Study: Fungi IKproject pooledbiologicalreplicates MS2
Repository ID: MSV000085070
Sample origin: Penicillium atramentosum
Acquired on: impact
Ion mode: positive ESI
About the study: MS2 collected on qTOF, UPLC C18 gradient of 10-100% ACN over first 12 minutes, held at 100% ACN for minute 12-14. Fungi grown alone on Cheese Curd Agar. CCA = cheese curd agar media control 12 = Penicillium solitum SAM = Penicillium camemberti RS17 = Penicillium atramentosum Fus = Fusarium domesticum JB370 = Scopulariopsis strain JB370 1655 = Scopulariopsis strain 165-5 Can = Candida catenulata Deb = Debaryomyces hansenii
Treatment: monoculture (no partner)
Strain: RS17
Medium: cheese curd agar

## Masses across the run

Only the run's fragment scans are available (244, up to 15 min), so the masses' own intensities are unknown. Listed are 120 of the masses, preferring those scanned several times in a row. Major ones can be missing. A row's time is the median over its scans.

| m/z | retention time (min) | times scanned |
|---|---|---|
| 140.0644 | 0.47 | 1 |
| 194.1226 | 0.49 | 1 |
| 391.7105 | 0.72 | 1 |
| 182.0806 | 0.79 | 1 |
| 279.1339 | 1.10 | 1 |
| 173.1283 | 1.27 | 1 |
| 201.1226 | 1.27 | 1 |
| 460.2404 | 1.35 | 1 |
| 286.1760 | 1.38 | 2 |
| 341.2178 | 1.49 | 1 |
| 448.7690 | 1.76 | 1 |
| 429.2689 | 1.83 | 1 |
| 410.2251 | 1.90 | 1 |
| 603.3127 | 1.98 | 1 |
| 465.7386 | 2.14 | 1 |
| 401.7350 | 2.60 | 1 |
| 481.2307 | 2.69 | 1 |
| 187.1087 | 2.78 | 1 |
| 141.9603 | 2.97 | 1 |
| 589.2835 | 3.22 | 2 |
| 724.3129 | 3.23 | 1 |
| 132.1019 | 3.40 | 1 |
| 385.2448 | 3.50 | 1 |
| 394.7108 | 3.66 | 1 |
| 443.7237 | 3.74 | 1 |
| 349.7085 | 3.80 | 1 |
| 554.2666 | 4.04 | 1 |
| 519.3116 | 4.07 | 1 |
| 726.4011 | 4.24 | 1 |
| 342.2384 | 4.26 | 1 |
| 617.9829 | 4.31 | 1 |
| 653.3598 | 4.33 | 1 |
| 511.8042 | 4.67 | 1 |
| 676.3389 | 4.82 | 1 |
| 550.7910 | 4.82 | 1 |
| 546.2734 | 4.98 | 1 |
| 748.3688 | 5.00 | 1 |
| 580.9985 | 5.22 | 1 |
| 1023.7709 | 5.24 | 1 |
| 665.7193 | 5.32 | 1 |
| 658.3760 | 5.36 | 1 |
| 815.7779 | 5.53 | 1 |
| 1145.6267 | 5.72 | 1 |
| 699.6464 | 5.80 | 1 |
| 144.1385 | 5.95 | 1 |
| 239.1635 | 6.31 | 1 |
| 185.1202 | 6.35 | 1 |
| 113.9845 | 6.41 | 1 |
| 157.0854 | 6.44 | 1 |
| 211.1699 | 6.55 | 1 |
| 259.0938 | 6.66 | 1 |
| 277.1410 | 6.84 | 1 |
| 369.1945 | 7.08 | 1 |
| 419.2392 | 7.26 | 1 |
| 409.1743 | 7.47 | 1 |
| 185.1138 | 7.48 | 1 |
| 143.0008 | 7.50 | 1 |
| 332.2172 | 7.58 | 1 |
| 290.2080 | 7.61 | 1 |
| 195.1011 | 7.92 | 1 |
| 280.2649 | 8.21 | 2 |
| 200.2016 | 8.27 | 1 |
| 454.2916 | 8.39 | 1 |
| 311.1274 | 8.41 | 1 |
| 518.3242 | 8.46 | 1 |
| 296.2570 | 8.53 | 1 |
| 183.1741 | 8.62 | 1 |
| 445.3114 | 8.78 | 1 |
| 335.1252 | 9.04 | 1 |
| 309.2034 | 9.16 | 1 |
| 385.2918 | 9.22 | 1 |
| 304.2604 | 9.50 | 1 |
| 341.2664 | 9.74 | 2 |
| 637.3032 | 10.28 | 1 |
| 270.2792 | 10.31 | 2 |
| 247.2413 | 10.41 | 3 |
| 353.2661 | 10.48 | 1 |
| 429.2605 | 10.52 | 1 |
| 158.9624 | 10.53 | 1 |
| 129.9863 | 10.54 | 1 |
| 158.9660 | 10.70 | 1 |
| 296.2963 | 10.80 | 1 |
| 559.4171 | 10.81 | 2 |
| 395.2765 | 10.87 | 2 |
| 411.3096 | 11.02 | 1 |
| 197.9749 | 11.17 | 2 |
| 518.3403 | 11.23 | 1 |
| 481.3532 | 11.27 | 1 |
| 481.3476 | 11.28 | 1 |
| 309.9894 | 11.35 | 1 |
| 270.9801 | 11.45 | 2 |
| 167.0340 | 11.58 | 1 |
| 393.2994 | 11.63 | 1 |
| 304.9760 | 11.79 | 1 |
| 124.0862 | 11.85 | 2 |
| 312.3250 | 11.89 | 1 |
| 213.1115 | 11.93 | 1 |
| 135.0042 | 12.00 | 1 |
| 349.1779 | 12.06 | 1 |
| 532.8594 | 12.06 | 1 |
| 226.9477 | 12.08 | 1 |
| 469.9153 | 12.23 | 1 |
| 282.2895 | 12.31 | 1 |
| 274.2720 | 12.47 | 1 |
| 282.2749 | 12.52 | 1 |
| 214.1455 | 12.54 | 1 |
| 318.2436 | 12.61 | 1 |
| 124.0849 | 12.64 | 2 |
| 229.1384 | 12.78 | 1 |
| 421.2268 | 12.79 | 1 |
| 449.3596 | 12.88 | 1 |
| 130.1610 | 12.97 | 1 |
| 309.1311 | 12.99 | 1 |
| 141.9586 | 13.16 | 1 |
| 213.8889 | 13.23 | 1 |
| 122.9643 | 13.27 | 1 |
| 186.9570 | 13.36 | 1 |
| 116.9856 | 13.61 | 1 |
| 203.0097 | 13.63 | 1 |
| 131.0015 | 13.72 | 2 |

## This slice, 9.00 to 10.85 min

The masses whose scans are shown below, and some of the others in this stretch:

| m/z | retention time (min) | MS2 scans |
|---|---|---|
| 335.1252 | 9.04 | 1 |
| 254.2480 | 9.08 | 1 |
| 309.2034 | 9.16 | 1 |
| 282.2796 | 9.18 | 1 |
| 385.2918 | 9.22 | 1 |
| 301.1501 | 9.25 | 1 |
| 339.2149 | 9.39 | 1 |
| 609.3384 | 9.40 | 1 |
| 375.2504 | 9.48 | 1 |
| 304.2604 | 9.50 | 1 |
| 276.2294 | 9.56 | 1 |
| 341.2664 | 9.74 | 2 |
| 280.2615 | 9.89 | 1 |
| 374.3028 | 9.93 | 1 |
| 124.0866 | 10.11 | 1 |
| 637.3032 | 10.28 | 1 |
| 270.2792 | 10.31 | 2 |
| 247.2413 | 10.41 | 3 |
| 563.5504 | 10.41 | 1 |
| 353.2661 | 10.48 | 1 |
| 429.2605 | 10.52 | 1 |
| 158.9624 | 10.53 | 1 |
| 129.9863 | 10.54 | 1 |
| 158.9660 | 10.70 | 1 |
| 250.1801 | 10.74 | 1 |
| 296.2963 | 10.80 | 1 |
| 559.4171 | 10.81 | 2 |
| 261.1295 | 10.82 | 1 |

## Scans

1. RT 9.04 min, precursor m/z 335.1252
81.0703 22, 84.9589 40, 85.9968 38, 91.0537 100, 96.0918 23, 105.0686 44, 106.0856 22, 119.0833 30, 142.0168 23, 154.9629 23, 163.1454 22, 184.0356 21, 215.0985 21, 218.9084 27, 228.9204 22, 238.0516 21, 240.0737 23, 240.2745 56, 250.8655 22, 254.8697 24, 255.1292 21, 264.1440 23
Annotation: C19H20NaO4+; most likely C19H20O4 as [M+Na]+. No structure assigned. Much of the strong signal is not assigned to this ion.

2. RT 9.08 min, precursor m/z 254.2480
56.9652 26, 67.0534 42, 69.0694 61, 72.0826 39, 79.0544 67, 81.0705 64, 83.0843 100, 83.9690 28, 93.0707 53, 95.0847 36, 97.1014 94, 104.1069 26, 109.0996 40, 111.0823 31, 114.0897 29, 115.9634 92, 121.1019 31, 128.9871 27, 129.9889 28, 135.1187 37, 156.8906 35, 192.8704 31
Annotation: Best ion formula, uncertain: C16H32NO+. Much of the strong signal is not assigned to this ion.

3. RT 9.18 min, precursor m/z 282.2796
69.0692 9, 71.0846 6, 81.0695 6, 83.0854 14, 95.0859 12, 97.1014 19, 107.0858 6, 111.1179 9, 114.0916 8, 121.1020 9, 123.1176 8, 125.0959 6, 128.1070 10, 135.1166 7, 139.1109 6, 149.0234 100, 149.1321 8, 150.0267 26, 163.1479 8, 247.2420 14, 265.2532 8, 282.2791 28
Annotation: Best ion formula, uncertain: C18H36NO+. Much of the strong signal is not assigned to this ion.

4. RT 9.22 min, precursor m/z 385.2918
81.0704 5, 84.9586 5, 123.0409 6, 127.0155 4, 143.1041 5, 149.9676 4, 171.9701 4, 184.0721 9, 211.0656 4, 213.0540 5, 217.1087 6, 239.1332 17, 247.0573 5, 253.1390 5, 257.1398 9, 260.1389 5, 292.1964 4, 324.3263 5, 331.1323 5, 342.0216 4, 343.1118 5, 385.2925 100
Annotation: Fragments with one fitting formula: 81.0704 C6H9+. Formula: undetermined. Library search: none.

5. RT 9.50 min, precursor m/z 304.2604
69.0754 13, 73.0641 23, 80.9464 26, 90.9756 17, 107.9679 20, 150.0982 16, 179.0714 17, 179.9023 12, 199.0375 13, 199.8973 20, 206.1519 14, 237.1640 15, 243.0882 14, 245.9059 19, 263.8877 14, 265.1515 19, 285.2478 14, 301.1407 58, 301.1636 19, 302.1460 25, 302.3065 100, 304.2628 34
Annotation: The ion is C18H35NNaO+. This ion alone may not settle the call. Much of the strong signal is not assigned to this ion.

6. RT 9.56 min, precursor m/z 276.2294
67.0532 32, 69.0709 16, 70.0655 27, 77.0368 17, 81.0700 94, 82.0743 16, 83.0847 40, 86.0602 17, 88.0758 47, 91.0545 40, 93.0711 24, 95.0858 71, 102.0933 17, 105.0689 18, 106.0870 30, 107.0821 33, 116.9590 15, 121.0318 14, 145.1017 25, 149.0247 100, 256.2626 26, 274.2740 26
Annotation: The ion is C16H31NNaO+. This ion alone may not settle the call.

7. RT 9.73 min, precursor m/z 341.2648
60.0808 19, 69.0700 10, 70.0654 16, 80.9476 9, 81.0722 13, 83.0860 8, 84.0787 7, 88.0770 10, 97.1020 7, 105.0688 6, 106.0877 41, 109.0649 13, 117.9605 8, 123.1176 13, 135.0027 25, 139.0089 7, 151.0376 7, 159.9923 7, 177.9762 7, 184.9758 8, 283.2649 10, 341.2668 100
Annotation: Fragments with one fitting formula: 123.1176 C9H15+, 106.0877 C4H12NO2+, 97.1020 C7H13+, 88.0770 C4H10NO+, 83.0860 C6H11+, 70.0654 C4H8N+, 69.0700 C5H9+, 60.0808 C3H10N+. Possible markers: 70.0654 (proline immonium). Formula: undetermined. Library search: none.

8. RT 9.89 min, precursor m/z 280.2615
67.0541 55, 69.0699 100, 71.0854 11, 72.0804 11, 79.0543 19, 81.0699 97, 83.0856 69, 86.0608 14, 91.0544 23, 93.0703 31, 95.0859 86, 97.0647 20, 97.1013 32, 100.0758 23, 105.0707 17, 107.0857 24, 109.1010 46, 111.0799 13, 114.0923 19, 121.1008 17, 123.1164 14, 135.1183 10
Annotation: Tentatively the lipid FA 18:2 amide (C18H33NO, [M+H]+). Confidence 0.51.
Fragment ions: 135.1183 = C10H15+ | 123.1164 = C9H15+ | 121.1008 = C9H13+ | 114.0923 = C6H12NO+ | 111.0799 = C7H11O+ | 109.1010 = C8H13+ | 107.0857 = C8H11+ | 105.0707 = C8H9+ | 100.0758 = C5H10NO+ | 97.1013 = C7H13+ | 97.0647 = C6H9O+ | 95.0859 = C7H11+ | 93.0703 = C7H9+ | 91.0544 = C7H7+ | 86.0608 = C4H8NO+ | 83.0856 = C6H11+ | 81.0699 = C6H9+ | 79.0543 = C6H7+ | 72.0804 = C4H10N+ | 71.0854 = C5H11+ | 69.0699 = C5H9+ | 67.0541 = C5H7+

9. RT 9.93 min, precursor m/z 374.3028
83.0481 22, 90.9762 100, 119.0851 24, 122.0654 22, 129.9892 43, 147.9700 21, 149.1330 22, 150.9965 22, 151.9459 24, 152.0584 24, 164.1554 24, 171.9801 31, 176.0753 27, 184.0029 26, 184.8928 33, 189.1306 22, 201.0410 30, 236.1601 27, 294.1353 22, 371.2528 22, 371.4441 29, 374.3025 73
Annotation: Fragments with one fitting formula: 149.1330 C11H17+. Formula: undetermined. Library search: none.

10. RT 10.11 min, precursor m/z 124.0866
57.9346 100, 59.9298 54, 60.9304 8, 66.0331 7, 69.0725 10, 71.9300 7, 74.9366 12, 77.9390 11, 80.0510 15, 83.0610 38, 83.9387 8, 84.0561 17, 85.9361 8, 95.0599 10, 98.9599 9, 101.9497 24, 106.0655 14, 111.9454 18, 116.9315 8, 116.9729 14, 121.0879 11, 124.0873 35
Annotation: The ion is C6H10N3+. A better scan would help confirm this. Much of the strong signal is not assigned to this ion.

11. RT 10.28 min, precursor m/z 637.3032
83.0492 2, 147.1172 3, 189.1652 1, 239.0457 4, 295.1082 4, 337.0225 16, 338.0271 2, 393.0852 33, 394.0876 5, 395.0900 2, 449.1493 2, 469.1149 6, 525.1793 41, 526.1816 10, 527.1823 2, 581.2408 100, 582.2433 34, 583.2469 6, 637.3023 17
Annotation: Best ion formula, uncertain: C33H51O8P2+. Confidence 0.58.
Candidates for C33H50O8P2 [M+H]+, with the chance of each: CC(C)(C)c1ccc(OP2(=O)OCC3(CO2)COP(=O)(Oc2ccc(C(C)(C)C)cc2C(C)(C)C)OC3)c(C(C)(C)C)c1 47% | none of these 53%
Fragment ions: 637.3023 = C33H51O8P2+ precursor | 581.2408 = C29H43O8P2+ (loss of C4H8) | 525.1793 = C25H35O8P2+ | 393.0852 = C15H23O8P2+

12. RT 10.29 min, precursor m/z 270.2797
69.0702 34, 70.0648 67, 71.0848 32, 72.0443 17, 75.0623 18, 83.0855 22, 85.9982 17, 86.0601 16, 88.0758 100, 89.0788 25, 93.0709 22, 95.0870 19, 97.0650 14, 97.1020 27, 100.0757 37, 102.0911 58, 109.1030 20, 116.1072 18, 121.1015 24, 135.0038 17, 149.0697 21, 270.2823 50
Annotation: C17H36NO+; most likely C17H35NO as [M+H]+. No structure assigned. Confidence 0.90.
Fragment ions: 270.2823 = C17H36NO+ precursor | 121.1015 = C9H13+ | 116.1072 = C6H14NO+ | 102.0911 = C5H12NO+ | 100.0757 = C5H10NO+ | 97.1020 = C7H13+ | 97.0650 = C6H9O+ | 95.0870 = C7H11+ | 93.0709 = C7H9+ | 88.0758 = C4H10NO+ | 86.0601 = C4H8NO+ | 83.0855 = C6H11+ | 72.0443 = C3H6NO+ | 71.0848 = C5H11+ | 70.0648 = C4H8N+ | 69.0702 = C5H9+

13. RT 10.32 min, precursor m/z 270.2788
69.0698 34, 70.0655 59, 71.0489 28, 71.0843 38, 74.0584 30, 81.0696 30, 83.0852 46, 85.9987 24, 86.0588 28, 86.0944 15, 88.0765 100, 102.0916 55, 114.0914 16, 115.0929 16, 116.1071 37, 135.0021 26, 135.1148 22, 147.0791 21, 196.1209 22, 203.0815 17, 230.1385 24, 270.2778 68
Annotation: The ion is C17H36NO+.

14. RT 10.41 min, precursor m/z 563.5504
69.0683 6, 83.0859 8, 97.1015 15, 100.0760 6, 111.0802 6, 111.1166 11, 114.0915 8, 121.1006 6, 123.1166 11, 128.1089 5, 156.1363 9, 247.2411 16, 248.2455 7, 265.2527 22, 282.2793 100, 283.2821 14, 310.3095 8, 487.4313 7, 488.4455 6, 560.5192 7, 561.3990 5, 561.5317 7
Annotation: The ion is C36H71N2O2+. Confidence 1.00. Likely class: Fatty Acyls.
Fragment ions: 310.3095 = C20H40NO+ | 282.2793 = C18H36NO+ | 265.2527 = C18H33O+ | 247.2411 = C18H31+ | 123.1166 = C9H15+ | 121.1006 = C9H13+ | 114.0915 = C6H12NO+ | 111.1166 = C8H15+ | 111.0802 = C7H11O+ | 100.0760 = C5H10NO+ | 97.1015 = C7H13+ | 83.0859 = C6H11+

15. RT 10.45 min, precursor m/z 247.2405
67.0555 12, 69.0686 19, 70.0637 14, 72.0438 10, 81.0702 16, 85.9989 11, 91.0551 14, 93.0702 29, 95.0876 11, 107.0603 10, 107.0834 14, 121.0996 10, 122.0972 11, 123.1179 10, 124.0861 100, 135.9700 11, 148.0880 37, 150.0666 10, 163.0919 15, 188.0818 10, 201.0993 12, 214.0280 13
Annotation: Fragments with one fitting formula: 93.0702 C7H9+, 81.0702 C6H9+. Formula: undetermined. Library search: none.

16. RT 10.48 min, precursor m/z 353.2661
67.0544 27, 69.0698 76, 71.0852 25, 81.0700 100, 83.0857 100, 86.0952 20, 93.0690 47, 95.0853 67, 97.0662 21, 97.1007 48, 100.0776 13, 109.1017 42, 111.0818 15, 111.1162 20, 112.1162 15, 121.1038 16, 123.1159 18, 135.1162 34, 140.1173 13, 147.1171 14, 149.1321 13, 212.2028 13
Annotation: Fragments with one fitting formula: 147.1171 C11H15+, 111.1162 C8H15+, 111.0818 C7H11O+, 109.1017 C8H13+, 97.1007 C7H13+, 97.0662 C6H9O+, 83.0857 C6H11+, 81.0700 C6H9+, 71.0852 C5H11+, 69.0698 C5H9+, 67.0544 C5H7+. Formula: undetermined. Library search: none.

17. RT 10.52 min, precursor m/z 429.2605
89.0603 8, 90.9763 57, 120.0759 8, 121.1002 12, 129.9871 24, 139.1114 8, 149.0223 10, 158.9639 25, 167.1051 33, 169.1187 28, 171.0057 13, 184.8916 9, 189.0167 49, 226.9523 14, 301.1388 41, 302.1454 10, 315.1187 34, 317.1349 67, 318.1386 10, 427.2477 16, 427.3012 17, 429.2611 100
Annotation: Best ion formula, uncertain: C24H38NaO5+.

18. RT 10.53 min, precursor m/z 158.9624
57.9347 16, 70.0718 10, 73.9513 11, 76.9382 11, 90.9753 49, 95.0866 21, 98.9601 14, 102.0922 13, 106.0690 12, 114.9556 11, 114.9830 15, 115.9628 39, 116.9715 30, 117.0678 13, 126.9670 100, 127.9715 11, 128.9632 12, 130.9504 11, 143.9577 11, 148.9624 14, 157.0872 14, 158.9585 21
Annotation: Formula: undetermined. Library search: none.

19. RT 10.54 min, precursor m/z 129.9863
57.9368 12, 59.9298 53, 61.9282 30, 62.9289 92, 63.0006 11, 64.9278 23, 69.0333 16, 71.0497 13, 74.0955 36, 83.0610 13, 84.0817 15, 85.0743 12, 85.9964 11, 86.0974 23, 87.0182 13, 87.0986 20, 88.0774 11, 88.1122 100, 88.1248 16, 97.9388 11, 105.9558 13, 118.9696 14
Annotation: Mass differences fit CO2 to 85.9964. Formula: undetermined. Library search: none.

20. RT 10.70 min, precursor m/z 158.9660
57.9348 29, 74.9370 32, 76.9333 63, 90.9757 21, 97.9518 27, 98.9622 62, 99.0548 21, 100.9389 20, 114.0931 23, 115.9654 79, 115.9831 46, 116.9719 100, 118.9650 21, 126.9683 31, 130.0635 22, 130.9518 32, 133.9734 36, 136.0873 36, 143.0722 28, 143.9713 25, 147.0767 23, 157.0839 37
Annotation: Formula: undetermined. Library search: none.

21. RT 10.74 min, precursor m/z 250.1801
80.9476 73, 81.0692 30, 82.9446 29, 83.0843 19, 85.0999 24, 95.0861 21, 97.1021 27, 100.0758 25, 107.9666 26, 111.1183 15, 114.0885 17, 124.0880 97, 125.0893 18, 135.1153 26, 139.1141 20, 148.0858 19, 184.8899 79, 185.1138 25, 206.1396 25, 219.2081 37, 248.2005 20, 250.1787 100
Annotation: Fragments with one fitting formula: 111.1183 C8H15+, 97.1021 C7H13+, 95.0861 C7H11+. Formula: undetermined. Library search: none.

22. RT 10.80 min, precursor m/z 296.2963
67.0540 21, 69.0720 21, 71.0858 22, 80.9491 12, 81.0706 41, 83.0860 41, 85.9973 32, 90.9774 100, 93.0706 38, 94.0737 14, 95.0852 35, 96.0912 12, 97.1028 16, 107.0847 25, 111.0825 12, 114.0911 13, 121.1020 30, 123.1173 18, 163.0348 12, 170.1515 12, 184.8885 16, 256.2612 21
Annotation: Best ion formula, uncertain: C19H38NO+. The call may need more than this one scan. Confidence 0.61.
Fragment ions: 123.1173 = C9H15+ | 121.1020 = C9H13+ | 114.0911 = C6H12NO+ | 107.0847 = C8H11+ | 97.1028 = C7H13+ | 95.0852 = C7H11+ | 93.0706 = C7H9+ | 83.0860 = C6H11+ | 81.0706 = C6H9+ | 71.0858 = C5H11+ | 67.0540 = C5H7+

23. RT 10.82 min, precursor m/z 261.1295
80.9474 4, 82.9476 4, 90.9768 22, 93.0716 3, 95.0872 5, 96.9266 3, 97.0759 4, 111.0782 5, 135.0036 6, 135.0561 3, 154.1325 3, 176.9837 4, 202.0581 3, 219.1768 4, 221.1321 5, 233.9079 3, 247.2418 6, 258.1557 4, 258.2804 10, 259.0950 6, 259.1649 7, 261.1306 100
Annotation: Formula: undetermined. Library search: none.

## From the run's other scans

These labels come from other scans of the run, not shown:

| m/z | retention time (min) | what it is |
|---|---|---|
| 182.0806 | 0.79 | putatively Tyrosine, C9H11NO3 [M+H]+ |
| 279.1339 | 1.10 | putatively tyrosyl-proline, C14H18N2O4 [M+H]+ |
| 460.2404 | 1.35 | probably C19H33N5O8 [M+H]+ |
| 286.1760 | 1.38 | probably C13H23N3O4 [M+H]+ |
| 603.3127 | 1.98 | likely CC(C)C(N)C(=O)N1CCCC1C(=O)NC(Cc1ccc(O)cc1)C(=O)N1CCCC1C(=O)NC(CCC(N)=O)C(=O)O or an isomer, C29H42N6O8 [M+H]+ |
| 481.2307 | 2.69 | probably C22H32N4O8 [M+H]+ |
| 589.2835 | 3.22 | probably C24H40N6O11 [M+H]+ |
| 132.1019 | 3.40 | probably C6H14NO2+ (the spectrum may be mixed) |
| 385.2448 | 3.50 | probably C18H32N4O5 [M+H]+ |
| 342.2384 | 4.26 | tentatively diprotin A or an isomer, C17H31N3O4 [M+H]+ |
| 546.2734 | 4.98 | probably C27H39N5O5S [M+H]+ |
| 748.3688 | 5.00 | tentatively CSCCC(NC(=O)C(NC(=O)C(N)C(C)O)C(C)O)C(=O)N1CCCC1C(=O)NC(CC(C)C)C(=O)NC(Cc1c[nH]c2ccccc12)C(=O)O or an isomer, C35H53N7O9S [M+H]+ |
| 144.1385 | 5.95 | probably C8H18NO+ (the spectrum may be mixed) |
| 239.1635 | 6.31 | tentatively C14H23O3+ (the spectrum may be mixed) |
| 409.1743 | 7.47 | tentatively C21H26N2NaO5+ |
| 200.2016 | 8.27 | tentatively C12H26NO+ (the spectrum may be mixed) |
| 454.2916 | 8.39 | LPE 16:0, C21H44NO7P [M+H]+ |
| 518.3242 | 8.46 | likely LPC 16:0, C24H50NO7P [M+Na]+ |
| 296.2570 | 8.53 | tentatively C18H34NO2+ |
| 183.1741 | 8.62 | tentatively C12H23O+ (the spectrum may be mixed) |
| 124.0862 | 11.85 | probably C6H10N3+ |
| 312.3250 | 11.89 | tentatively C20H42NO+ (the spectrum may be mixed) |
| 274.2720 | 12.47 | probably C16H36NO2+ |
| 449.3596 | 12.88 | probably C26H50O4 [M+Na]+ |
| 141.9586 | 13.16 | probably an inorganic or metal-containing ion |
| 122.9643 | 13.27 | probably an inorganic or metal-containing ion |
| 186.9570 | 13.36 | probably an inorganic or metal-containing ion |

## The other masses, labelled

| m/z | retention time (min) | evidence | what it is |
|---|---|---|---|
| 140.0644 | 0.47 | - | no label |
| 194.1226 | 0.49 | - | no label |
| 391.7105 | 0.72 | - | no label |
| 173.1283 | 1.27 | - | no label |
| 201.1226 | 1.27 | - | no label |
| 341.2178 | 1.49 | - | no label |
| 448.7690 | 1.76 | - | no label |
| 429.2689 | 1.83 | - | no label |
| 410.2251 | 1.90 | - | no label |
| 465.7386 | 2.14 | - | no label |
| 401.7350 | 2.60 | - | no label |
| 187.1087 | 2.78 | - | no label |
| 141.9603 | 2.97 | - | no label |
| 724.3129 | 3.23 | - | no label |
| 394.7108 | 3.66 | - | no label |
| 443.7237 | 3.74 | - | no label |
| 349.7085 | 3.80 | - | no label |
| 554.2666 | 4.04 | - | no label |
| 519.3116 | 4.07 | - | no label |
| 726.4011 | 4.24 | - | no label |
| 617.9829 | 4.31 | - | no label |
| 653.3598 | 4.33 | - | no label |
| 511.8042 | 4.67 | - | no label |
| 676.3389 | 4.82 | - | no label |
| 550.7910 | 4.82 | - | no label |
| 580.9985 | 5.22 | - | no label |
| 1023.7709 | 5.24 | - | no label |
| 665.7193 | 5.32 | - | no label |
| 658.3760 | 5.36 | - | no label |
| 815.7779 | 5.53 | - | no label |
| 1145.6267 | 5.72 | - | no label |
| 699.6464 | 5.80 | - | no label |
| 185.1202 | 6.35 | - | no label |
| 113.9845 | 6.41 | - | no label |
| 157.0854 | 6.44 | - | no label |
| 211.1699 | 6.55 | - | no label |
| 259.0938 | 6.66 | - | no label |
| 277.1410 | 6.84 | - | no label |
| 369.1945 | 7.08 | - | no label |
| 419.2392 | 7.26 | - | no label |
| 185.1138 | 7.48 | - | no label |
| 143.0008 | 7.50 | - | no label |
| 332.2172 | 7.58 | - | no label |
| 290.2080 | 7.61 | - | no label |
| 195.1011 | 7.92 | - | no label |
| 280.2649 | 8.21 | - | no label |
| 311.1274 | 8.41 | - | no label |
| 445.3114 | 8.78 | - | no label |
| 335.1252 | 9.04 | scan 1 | probably C19H20O4 [M+Na]+ (the spectrum may be mixed) |
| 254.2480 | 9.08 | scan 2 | tentatively C16H32NO+ (the spectrum may be mixed) |
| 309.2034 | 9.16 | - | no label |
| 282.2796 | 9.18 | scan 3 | tentatively C18H36NO+ (the spectrum may be mixed) |
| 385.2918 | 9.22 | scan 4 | no label |
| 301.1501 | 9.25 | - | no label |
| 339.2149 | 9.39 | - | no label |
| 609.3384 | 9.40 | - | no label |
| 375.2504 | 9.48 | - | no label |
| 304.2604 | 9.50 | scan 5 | probably C18H35NNaO+ (the spectrum may be mixed) |
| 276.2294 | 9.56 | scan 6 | probably C16H31NNaO+ |
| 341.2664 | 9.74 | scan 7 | no label |
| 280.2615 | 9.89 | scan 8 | tentatively FA 18:2 amide, C18H33NO [M+H]+ |
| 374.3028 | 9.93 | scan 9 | no label |
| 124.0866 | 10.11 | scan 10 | probably C6H10N3+ (the spectrum may be mixed) |
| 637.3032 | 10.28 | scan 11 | tentatively C33H51O8P2+ |
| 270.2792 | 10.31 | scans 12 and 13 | probably C17H35NO [M+H]+ |
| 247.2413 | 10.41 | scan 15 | no label |
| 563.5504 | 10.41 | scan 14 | C36H71N2O2+ |
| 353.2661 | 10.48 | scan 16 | no label |
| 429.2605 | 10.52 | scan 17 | tentatively C24H38NaO5+ |
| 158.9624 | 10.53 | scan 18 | no label |
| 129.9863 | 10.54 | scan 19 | no label |
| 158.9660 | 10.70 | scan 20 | no label |
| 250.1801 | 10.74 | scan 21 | no label |
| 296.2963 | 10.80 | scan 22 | tentatively C19H38NO+ |
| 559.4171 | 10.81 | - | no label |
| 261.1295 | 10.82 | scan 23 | no label |
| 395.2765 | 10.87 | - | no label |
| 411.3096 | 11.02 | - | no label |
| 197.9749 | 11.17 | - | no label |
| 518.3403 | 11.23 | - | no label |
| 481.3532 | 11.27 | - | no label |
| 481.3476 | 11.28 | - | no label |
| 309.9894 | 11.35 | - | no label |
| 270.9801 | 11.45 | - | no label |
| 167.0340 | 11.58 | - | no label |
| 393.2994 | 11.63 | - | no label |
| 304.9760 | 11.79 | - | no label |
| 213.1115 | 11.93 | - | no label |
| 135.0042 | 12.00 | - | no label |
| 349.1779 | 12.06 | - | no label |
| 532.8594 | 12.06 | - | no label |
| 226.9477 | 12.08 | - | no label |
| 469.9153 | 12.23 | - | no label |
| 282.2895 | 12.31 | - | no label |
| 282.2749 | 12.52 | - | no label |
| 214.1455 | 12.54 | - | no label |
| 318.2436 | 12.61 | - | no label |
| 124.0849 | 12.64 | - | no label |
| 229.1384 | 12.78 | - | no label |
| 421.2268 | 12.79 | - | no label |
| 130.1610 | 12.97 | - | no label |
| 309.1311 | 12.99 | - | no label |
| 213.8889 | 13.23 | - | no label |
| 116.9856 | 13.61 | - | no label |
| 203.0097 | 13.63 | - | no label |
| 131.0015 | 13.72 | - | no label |